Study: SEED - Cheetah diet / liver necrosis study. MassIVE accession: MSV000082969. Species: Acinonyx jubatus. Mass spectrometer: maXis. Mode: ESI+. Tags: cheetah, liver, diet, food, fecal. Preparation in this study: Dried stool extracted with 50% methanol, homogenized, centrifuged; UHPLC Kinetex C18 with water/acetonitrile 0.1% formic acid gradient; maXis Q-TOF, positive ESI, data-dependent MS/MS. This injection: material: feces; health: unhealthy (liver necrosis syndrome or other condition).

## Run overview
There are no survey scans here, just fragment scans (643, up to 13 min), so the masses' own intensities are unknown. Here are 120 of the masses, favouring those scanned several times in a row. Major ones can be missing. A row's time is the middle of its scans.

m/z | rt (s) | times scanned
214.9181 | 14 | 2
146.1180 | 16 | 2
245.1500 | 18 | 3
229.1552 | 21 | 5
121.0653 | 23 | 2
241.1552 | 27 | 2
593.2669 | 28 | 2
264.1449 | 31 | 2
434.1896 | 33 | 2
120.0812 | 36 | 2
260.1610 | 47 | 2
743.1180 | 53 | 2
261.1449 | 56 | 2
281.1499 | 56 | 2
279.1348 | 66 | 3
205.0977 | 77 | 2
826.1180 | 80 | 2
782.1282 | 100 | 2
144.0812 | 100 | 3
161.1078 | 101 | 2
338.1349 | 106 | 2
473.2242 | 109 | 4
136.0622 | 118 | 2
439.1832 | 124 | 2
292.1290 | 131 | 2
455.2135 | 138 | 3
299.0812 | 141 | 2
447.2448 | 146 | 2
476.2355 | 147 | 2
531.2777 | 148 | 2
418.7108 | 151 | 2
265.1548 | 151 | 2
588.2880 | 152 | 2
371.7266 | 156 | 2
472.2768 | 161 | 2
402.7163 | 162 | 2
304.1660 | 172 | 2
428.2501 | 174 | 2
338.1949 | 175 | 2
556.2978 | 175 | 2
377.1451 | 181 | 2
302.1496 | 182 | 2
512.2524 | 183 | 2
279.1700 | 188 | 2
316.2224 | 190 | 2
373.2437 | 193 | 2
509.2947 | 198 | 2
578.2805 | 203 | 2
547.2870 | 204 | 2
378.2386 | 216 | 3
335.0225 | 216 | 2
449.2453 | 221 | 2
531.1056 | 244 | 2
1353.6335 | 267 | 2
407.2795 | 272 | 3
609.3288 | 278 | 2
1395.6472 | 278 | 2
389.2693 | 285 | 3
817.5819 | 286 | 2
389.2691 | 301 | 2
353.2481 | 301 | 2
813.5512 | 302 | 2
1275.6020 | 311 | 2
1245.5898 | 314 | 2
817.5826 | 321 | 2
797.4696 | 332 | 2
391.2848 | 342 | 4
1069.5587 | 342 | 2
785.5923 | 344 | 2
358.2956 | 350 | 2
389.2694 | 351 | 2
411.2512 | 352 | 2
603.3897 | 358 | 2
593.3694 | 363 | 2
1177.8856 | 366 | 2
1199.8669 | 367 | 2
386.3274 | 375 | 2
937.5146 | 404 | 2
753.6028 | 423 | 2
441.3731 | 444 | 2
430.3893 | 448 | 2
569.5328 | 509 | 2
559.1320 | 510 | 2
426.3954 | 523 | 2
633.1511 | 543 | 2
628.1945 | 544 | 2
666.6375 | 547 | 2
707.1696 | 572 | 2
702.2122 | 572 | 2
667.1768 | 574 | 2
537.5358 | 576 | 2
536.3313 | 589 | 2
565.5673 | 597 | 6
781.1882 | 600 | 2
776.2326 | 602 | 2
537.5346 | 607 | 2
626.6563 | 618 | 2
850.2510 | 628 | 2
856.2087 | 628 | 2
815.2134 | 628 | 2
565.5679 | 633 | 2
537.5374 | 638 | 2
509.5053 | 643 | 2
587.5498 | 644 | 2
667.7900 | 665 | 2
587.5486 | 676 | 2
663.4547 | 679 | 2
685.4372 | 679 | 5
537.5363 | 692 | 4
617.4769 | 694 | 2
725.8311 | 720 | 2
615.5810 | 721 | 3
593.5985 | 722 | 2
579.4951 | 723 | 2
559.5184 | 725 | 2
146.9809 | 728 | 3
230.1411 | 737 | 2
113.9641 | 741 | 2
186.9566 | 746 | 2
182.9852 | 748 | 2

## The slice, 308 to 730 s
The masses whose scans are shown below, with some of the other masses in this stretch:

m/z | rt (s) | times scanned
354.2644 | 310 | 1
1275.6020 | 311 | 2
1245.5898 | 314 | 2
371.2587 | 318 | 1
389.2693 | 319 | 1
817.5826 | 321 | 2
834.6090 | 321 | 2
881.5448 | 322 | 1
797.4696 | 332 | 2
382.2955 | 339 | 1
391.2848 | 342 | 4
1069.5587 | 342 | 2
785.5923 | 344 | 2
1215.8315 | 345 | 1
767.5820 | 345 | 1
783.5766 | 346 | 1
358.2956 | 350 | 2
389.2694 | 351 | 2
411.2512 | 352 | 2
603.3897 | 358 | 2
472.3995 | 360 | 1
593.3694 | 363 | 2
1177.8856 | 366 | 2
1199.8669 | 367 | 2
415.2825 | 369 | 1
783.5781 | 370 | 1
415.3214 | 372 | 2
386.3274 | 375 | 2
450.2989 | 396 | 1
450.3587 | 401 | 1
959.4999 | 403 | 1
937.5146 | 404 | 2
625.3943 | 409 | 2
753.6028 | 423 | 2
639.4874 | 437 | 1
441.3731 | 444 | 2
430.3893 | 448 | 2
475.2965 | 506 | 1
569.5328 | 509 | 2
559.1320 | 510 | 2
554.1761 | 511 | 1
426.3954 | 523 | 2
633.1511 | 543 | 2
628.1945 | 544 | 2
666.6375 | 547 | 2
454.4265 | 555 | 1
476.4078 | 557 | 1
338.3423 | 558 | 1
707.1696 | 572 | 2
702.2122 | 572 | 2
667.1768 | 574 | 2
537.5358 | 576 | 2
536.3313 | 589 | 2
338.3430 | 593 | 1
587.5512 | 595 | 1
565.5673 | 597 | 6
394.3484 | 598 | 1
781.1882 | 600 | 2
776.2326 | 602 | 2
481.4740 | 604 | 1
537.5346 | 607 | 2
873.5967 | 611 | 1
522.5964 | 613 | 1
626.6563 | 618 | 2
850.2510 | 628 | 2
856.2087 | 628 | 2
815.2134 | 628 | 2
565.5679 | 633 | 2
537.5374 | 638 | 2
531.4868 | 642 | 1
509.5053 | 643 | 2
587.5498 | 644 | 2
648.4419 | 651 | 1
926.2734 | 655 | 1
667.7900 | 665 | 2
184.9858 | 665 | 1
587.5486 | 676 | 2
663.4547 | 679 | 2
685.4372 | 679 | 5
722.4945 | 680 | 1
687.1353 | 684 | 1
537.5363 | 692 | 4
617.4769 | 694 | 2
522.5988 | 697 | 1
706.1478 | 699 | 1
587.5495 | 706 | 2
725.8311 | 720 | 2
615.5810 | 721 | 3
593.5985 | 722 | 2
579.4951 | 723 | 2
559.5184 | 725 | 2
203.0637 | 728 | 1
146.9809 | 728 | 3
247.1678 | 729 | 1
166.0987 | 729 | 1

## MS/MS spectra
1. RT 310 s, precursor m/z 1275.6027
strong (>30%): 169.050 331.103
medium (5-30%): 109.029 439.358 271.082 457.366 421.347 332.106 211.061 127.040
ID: [M+H]+ of C61H94O28; probably Soyasaponin Af, CC(=O)OCC1OC(OC2C(O)COC(OC3C(O)C(C)(C)CC4C5=CCC6C7(C)CCC(OC8OC(C(=O)O)C(O)C(O)C8OC8OC(CO)C(O)C(O)C8O)C(C)(CO)C7CCC6(C)C5(C)CCC43C)C2O)C(OC(C)=O)C(OC(C)=O)C1OC(C)=O or a near isomer. Likely class: Organooxygen compounds.
Peak formulas, by exact mass:
  109.029: C6H5O2+
  127.040: C6H7O3+
  169.050: C8H9O4+
  211.061: C10H11O5+
  271.082: C12H15O7+
  331.103: C14H19O9+
  421.347: C30H45O+
  439.358: C30H47O2+

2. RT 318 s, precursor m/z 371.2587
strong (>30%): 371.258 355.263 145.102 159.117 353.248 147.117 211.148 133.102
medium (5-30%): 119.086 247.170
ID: The ion is C24H35O3+. Likely class: Steroids and steroid derivatives. Possibly formed in the source.
Peak formulas, by exact mass:
  119.086: C9H11+
  133.102: C10H13+
  145.102: C11H13+
  147.117: C11H15+
  159.117: C12H15+
  211.148: C16H19+
  247.170: C16H23O2+
  353.248: C24H33O2+
  371.258: precursor

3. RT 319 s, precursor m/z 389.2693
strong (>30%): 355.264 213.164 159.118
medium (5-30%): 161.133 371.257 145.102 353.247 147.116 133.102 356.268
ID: The ion is C24H37O4+. Likely class: Steroids and steroid derivatives.
Peak formulas, by exact mass:
  133.102: C10H13+
  145.102: C11H13+
  159.118: C12H15+
  161.133: C12H17+
  213.164: C16H21+
  353.247: C24H33O2+

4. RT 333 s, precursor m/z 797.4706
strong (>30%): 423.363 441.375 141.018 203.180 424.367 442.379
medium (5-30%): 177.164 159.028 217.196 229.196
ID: Tentatively Soyasaponin III, CC1(C)CC(O)C2(C)CCC3(C)C(=CCC4C5(C)CCC(OC6OC(C(=O)O)C(O)C(O)C6OC6OC(CO)C(O)C(O)C6O)C(C)(CO)C5CCC43C)C2C1 or a related isomer (C42H68O14, [M+H]+). Likely class: Prenol lipids.
Peak formulas, by exact mass:
  141.018: C6H5O4+
  177.164: C13H21+
  203.180: C15H23+
  217.196: C16H25+
  229.196: C17H25+
  423.363: C30H47O+
  441.375: C30H49O2+

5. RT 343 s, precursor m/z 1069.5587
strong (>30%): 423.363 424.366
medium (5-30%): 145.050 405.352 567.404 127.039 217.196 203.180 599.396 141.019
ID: [M+H]+ of C54H84O21; probably Soyasaponin bg, CC1=C(O)C(=O)CC(OC2CC(C)(C)CC3C4=CCC5C6(C)CCC(OC7OC(C(=O)O)C(O)C(O)C7OC7OC(CO)C(O)C(O)C7OC7OC(C)C(O)C(O)C7O)C(C)(CO)C6CCC5(C)C4(C)CCC23C)O1 or a near isomer.
Peak formulas, by exact mass:
  127.039: C6H7O3+
  141.019: C6H5O4+
  145.050: C6H9O4+
  203.180: C15H23+
  217.196: C16H25+
  405.352: C30H45+
  423.363: C30H47O+
  599.396: C36H55O7+

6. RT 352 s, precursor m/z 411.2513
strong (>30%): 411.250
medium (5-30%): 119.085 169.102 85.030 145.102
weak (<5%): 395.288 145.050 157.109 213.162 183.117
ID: Tentative composition C24H36NaO4+.
Peak formulas, by exact mass:
  85.030: C4H5O2+
  119.085: C9H11+
  145.050: C6H9O4+
  145.102: C11H13+
  169.102: C13H13+
  183.117: C14H15+
  411.250: precursor
Possible structures for C24H36O4 [M+Na]+ (probability):
  0.11 CC=C(C)C1C(C=CC=C(C)C(C)=O)C2CC(OC)C(C)(O)CC2C2OC21C
  0.89 something else

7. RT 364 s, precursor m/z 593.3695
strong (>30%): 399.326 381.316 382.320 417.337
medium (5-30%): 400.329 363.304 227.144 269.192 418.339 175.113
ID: Likely formula C33H52O9 ([M+H]+, ion C33H53O9+).
Peak formulas, by exact mass:
  175.113: C12H15O+
  227.144: C16H19O+
  269.192: C19H25O+
  363.304: C27H39+
  381.316: C27H41O+
  399.326: C27H43O2+
  417.337: C27H45O3+

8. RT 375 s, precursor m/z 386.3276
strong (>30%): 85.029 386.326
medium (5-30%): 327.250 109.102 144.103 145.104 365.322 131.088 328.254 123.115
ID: Tentative composition C22H44NO4+. A better scan would help confirm this.
Peak formulas, by exact mass:
  85.029: C4H5O2+
  109.102: C8H13+
  144.103: C7H14NO2+
  386.326: precursor

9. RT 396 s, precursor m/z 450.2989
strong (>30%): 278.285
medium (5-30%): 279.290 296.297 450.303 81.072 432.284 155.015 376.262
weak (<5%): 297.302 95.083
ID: Tentative composition C22H45NO6P+.
Peak formulas, by exact mass:
  278.285: C19H36N+
  296.297: C19H38NO+
  376.262: C19H39NO4P+
  450.303: precursor

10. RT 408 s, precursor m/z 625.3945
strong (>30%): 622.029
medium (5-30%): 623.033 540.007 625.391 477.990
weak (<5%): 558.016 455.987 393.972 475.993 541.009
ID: Tentative composition C34H57O10+. The call may need more than this one scan. Much of the strong signal is not assigned to this ion.

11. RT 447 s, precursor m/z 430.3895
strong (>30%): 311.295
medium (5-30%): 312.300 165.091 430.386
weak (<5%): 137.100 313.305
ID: The ion is C25H52NO4+. A better scan would help confirm this.
Peak formulas, by exact mass:
  165.091: C10H13O2+
  311.295: C20H39O2+
  430.386: precursor

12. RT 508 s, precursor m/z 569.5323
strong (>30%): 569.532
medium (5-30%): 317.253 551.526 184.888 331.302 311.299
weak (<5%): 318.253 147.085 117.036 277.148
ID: Tentative composition C39H69O2+. A better scan would help confirm this.

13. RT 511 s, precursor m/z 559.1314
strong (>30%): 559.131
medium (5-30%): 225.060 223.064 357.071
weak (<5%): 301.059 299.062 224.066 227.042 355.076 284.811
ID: Likely siloxane background ion. A better scan would help confirm this.

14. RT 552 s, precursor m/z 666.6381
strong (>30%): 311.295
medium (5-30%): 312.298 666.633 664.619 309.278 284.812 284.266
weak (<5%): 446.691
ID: Tentative formulas, best first: C42H84NO4+ 0.08.

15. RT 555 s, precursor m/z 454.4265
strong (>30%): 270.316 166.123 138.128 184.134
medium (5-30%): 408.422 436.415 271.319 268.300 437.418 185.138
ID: Tentatively 10-(octadecylamino)-10-oxodecanoic acid, CCCCCCCCCCCCCCCCCCNC(=O)CCCCCCCCC(=O)O or a related isomer (C28H55NO3, [M+H]+).
Peak formulas, by exact mass:
  138.128: C9H16N+
  166.123: C10H16NO+
  184.134: C10H18NO2+
  268.300: C18H38N+
  270.316: C18H40N+
  408.422: C27H54NO+
  436.415: C28H54NO2+

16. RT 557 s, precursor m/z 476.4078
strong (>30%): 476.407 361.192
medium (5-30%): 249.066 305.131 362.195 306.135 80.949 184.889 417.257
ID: Comes out with scan 15, and together they fit one molecule, C28H55NO3, as [M+H]+ there and [M+Na]+ here. So this ion is probably C28H55NNaO3+.

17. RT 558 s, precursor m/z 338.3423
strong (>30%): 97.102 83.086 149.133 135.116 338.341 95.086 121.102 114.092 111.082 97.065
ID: Likely formula C22H43NO ([M+H]+, ion C22H44NO+). Likely class: Fatty Acyls.
Peak formulas, by exact mass:
  83.086: C6H11+
  95.086: C7H11+
  97.065: C6H9O+
  97.102: C7H13+
  111.082: C7H11O+
  114.092: C6H12NO+
  121.102: C9H13+
  149.133: C11H17+
  338.341: precursor

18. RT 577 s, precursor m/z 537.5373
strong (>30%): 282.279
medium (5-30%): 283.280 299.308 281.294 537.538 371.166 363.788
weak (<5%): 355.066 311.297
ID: Tentatively N-[2-(hexadecanoylamino)ethyl]hexadecanamide, CCCCCCCCCCCCCCCC(=O)NCCNC(=O)CCCCCCCCCCCCCCC or a related isomer (C34H68N2O2, [M+H]+). Likely class: Fatty Acyls.
Peak formulas, by exact mass:
  282.279: C18H36NO+
  299.308: C18H39N2O+
  311.297: C20H39O2+
  537.538: precursor

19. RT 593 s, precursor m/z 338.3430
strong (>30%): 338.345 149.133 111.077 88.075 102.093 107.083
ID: The ion is C22H44NO+. A better scan would help confirm this.

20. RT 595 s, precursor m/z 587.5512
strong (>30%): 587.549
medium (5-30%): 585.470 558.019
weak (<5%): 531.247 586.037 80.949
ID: The ion is C36H72N2NaO2+. Another ion of the same compound would help confirm this.

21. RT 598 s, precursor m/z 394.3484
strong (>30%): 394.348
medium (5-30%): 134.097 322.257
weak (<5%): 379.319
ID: [M+H]+ of C28H43N; best candidate, uncertain: DODPA, CC(C)(C)CC(C)(C)c1ccc(Nc2ccc(C(C)(C)CC(C)(C)C)cc2)cc1. Likely class: Benzene and substituted derivatives.
Peak formulas, by exact mass:
  134.097: C9H12N+
  394.348: precursor
Possible structures for C28H43N [M+H]+ (probability):
  0.57 DODPA, CC(C)(C)CC(C)(C)c1ccc(Nc2ccc(C(C)(C)CC(C)(C)C)cc2)cc1
  0.05 CCCCCC(C)(C)c1ccc(Nc2ccc(C(C)(C)CCCCC)cc2)cc1
  0.03 CCCC(C)C(C)(C)c1ccc(Nc2ccc(C(C)(C)C(C)CCC)cc2)cc1
  0.35 something else

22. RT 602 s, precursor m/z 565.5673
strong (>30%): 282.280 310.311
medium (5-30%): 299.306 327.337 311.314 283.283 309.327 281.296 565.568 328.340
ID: [M+H]+ of C36H72N2O2; probably N-[2-(hexadecanoylamino)ethyl]octadecanamide, CCCCCCCCCCCCCCCCCC(=O)NCCNC(=O)CCCCCCCCCCCCCCC or a near isomer. Likely class: Fatty Acyls.
Peak formulas, by exact mass:
  281.296: C18H37N2+
  282.280: C18H36NO+
  299.306: C18H39N2O+
  309.327: C20H41N2+
  310.311: C20H40NO+
  327.337: C20H43N2O+
  565.568: precursor

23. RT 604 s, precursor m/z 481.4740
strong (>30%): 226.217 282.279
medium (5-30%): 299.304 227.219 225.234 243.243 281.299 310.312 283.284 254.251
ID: Tentative formulas, best first: C30H61N2O2+ 0.56. The first would be C30H60N2O2 as [M+H]+. Under C30H61N2O2+: fragments: 310.312 C20H40NO+, 282.279 C18H36NO+, 226.217 C14H28NO+, 225.234 C14H29N2+.

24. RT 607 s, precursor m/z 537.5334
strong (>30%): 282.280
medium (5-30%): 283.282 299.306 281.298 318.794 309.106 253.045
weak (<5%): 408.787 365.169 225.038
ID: Tentatively N-[2-(hexadecanoylamino)ethyl]hexadecanamide, CCCCCCCCCCCCCCCC(=O)NCCNC(=O)CCCCCCCCCCCCCCC or a related isomer (C34H68N2O2, [M+H]+). Likely class: Fatty Acyls.
Peak formulas, by exact mass:
  282.280: C18H36NO+
  299.306: C18H39N2O+

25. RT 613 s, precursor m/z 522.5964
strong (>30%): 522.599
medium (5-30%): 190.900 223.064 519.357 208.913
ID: Tentative composition C36H76N+.

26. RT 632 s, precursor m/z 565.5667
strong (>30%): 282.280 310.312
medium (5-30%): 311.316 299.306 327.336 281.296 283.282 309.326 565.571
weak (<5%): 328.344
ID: [M+H]+ of C36H72N2O2; probably N-[2-(hexadecanoylamino)ethyl]octadecanamide, CCCCCCCCCCCCCCCCCC(=O)NCCNC(=O)CCCCCCCCCCCCCCC or a near isomer. Likely class: Fatty Acyls.
Peak formulas, by exact mass:
  281.296: C18H37N2+
  282.280: C18H36NO+
  299.306: C18H39N2O+
  309.326: C20H41N2+
  310.312: C20H40NO+
  565.571: precursor

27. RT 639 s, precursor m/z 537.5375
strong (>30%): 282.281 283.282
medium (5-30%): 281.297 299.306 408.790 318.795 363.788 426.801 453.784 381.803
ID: Tentatively N-[2-(hexadecanoylamino)ethyl]hexadecanamide, CCCCCCCCCCCCCCCC(=O)NCCNC(=O)CCCCCCCCCCCCCCC or a related isomer (C34H68N2O2, [M+H]+).
Peak formulas, by exact mass:
  281.297: C18H37N2+
  282.281: C18H36NO+
  299.306: C18H39N2O+

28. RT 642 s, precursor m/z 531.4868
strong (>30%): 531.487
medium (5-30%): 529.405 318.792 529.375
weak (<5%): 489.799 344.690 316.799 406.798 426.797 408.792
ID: The ion is C32H64N2NaO2+. Another ion of the same compound would help confirm this.

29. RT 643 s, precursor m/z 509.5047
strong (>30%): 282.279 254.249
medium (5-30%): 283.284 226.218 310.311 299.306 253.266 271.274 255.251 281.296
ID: Tentatively N-[2-(tetradecanoylamino)ethyl]hexadecanamide, CCCCCCCCCCCCCCCC(=O)NCCNC(=O)CCCCCCCCCCCCC or a related isomer (C32H64N2O2, [M+H]+). Likely class: Fatty Acyls.
Peak formulas, by exact mass:
  226.218: C14H28NO+
  253.266: C16H33N2+
  254.249: C16H32NO+
  271.274: C16H35N2O+
  281.296: C18H37N2+
  282.279: C18H36NO+
  299.306: C18H39N2O+
  310.311: C20H40NO+

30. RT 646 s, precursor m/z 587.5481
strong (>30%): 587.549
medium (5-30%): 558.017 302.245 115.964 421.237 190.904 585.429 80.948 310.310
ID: The ion is C36H72N2NaO2+. Another ion of the same compound would help confirm this.

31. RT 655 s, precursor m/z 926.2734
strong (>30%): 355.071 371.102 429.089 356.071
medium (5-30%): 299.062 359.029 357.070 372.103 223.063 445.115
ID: Likely siloxane background ion.

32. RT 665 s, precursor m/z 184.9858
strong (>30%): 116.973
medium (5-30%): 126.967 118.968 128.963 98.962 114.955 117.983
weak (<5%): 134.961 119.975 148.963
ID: Likely inorganic or metal-containing ion.

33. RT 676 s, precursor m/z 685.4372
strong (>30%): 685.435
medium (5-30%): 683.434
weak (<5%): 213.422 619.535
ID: The ion is C42H63NaO4P+. Another ion of the same compound would help confirm this.

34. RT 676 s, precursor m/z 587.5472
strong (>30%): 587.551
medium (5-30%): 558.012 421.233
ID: Likely inorganic or metal-containing ion. A better scan would help confirm this.

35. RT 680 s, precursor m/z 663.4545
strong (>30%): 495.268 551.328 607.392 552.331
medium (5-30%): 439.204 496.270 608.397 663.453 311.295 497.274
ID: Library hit: Tris(2,4-di-tert-butylphenyl)phosphate; C42H63O4P; [M+H]+; CC(C)(C)c1cc(C(C)(C)C)ccc1OP(=O)(Oc1ccc(C(C)(C)C)cc1C(C)(C)C)Oc1ccc(C(C)(C)C)cc1C(C)(C)C. Compound class: Organic acids and derivatives > Organic phosphoric acids and derivatives.
Peak formulas, by exact mass:
  439.204: C26H32O4P+
  495.268: C30H40O4P+
  551.328: C34H48O4P+
  607.392: C38H56O4P+
  663.453: precursor

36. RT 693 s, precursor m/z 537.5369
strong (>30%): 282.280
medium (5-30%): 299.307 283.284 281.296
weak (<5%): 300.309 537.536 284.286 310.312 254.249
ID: Tentatively N-[2-(hexadecanoylamino)ethyl]hexadecanamide, CCCCCCCCCCCCCCCC(=O)NCCNC(=O)CCCCCCCCCCCCCCC or a related isomer (C34H68N2O2, [M+H]+). Likely class: Fatty Acyls.
Peak formulas, by exact mass:
  281.296: C18H37N2+
  282.280: C18H36NO+
  299.307: C18H39N2O+
  537.536: precursor

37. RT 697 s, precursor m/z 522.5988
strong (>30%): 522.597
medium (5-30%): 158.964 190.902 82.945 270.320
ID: Tentative composition C36H76N+.

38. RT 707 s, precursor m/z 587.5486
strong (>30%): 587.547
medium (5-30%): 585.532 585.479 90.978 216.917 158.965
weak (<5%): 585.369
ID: Likely inorganic or metal-containing ion.

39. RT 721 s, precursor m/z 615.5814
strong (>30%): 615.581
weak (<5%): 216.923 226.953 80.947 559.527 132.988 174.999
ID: The ion is C38H76N2NaO2+. Another ion of the same compound would help confirm this.

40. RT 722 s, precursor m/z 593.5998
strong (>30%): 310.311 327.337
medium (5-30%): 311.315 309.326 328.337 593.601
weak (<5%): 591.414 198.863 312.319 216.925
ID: [M+H]+ of C38H76N2O2; probably CCCCCCCCCCCCCCCCCC(=O)NCCNC(=O)CCCCCCCCCCCCCCCCC or a near isomer.
Peak formulas, by exact mass:
  309.326: C20H41N2+
  310.311: C20H40NO+
  327.337: C20H43N2O+
  593.601: precursor

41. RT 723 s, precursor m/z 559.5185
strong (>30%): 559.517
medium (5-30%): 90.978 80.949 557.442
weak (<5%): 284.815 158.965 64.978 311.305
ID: Likely inorganic or metal-containing ion.

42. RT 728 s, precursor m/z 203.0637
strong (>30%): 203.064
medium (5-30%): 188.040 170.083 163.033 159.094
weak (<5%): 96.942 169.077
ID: The ion is C11H11N2S+. A better scan would help confirm this.

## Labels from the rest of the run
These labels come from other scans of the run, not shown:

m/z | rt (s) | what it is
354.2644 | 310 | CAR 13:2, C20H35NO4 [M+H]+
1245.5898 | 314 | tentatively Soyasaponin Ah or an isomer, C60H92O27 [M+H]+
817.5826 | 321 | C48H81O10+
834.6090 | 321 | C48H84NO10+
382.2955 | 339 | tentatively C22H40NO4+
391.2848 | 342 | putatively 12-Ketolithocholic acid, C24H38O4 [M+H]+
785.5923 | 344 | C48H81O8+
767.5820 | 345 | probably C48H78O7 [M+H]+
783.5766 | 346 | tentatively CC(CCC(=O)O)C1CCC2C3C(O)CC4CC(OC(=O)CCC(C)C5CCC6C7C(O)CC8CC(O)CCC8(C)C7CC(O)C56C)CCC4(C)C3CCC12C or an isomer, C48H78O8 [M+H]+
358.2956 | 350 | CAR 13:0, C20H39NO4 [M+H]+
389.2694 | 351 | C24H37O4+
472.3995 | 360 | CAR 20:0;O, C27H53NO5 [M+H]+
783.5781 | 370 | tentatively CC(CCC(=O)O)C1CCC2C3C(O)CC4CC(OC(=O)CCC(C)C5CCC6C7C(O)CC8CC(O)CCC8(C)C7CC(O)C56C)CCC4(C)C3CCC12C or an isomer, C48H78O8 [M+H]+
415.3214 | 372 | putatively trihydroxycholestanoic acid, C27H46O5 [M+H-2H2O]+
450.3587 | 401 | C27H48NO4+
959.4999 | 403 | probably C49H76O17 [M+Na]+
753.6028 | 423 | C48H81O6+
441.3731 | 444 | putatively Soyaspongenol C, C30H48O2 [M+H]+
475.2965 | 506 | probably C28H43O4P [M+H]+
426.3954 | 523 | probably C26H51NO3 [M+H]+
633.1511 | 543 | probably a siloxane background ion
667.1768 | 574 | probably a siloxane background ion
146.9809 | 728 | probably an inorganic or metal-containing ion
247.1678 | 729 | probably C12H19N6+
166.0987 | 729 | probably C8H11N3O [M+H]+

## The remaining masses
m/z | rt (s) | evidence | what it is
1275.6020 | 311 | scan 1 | likely Soyasaponin Af or an isomer, C61H94O28 [M+H]+
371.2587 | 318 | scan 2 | C24H35O3+
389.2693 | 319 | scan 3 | C24H37O4+
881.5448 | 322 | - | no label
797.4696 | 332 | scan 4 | tentatively Soyasaponin III or an isomer, C42H68O14 [M+H]+
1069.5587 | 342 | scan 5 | likely Soyasaponin bg or an isomer, C54H84O21 [M+H]+
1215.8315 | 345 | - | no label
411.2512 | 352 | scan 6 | tentatively C24H36NaO4+
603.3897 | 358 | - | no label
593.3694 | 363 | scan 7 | probably C33H52O9 [M+H]+
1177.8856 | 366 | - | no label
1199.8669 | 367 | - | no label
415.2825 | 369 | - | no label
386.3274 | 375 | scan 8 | tentatively C22H44NO4+
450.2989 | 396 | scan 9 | tentatively C22H45NO6P+
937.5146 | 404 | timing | probably [M+H]+ of the molecule that gives 959.4999 (C49H76O17)
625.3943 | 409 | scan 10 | tentatively C34H57O10+ (the spectrum may be mixed)
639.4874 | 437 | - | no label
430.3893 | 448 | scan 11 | probably C25H52NO4+
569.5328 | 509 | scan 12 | tentatively C39H69O2+
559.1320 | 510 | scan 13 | probably a siloxane background ion
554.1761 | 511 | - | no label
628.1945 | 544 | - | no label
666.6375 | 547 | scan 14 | no label
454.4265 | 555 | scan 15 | tentatively 10-(octadecylamino)-10-oxodecanoic acid or an isomer, C28H55NO3 [M+H]+, usually a lab contaminant
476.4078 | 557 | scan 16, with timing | probably [M+Na]+ of the molecule that gives 454.4265 (tentatively 10-(octadecylamino)-10-oxodecanoic acid or an isomer), usually a lab contaminant
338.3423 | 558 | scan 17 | probably C22H43NO [M+H]+
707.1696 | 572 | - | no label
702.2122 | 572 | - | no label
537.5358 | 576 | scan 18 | tentatively N-[2-(hexadecanoylamino)ethyl]hexadecanamide or an isomer, C34H68N2O2 [M+H]+, usually a lab contaminant
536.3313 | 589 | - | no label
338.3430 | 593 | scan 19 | probably C22H44NO+
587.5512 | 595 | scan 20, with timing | probably [M+Na]+ of the molecule that gives 565.5673 (likely N-[2-(hexadecanoylamino)ethyl]octadecanamide or an isomer), usually a lab contaminant
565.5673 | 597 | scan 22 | likely N-[2-(hexadecanoylamino)ethyl]octadecanamide or an isomer, C36H72N2O2 [M+H]+, usually a lab contaminant
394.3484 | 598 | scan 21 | tentatively DODPA, C28H43N [M+H]+, usually a lab contaminant
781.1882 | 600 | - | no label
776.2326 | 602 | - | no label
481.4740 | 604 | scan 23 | no label
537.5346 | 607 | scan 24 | tentatively N-[2-(hexadecanoylamino)ethyl]hexadecanamide or an isomer, C34H68N2O2 [M+H]+, usually a lab contaminant
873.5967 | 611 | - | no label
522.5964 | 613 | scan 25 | tentatively C36H76N+
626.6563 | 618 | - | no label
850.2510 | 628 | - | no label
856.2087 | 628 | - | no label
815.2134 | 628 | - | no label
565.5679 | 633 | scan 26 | likely N-[2-(hexadecanoylamino)ethyl]octadecanamide or an isomer, C36H72N2O2 [M+H]+, usually a lab contaminant
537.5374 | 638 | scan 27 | tentatively N-[2-(hexadecanoylamino)ethyl]hexadecanamide or an isomer, C34H68N2O2 [M+H]+, usually a lab contaminant
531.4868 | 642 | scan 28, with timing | probably [M+Na]+ of the molecule that gives 509.5053 (C32H64N2O2), usually a lab contaminant
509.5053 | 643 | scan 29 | tentatively N-[2-(tetradecanoylamino)ethyl]hexadecanamide or an isomer, C32H64N2O2 [M+H]+, usually a lab contaminant
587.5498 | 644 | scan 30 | probably C36H72N2NaO2+
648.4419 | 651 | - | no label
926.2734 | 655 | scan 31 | probably a siloxane background ion
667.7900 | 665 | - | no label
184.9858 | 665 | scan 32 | probably an inorganic or metal-containing ion
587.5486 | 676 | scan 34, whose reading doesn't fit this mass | no label
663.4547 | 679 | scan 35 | putatively Tris(2,4-di-tert-butylphenyl)phosphate, C42H63O4P [M+H]+, usually a lab contaminant
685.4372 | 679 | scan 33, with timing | probably [M+Na]+ of the molecule that gives 663.4547 (putatively Tris(2,4-di-tert-butylphenyl)phosphate), usually a lab contaminant
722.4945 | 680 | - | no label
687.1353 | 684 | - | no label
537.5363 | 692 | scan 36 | tentatively N-[2-(hexadecanoylamino)ethyl]hexadecanamide or an isomer, C34H68N2O2 [M+H]+, usually a lab contaminant
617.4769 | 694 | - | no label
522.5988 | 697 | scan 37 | tentatively C36H76N+
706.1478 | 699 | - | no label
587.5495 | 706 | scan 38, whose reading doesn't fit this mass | no label
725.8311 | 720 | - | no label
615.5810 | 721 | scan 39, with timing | probably [M+Na]+ of the molecule that gives 593.5985 (C38H76N2O2), usually a lab contaminant
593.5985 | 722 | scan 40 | likely CCCCCCCCCCCCCCCCCC(=O)NCCNC(=O)CCCCCCCCCCCCCCCCC or an isomer, C38H76N2O2 [M+H]+, usually a lab contaminant
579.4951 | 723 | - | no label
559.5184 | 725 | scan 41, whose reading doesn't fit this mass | no label
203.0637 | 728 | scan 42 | probably C11H11N2S+

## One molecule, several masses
- At 403 s, 2 masses probably come from one molecule, C49H76O17: 959.4999 [M+Na]+ and 937.5146 [M+H]+.
- At 555 s, 2 masses probably come from one molecule, tentatively 10-(octadecylamino)-10-oxodecanoic acid or an isomer (C28H55NO3), usually a lab contaminant: 454.4265 [M+H]+ and 476.4078 [M+Na]+.
- At 597 s, 2 masses probably come from one molecule, likely N-[2-(hexadecanoylamino)ethyl]octadecanamide or an isomer (C36H72N2O2), usually a lab contaminant: 565.5673 [M+H]+ and 587.5512 [M+Na]+.
- At 643 s, 2 masses probably come from one molecule, tentatively N-[2-(tetradecanoylamino)ethyl]hexadecanamide or an isomer (C32H64N2O2), usually a lab contaminant: 509.5053 [M+H]+ and 531.4868 [M+Na]+.
- At 679 s, 2 masses probably come from one molecule, putatively Tris(2,4-di-tert-butylphenyl)phosphate (C42H63O4P), usually a lab contaminant: 663.4547 [M+H]+ and 685.4372 [M+Na]+.
- At 722 s, 2 masses probably come from one molecule, likely CCCCCCCCCCCCCCCCCC(=O)NCCNC(=O)CCCCCCCCCCCCCCCCC or an isomer (C38H76N2O2), usually a lab contaminant: 593.5985 [M+H]+ and 615.5810 [M+Na]+.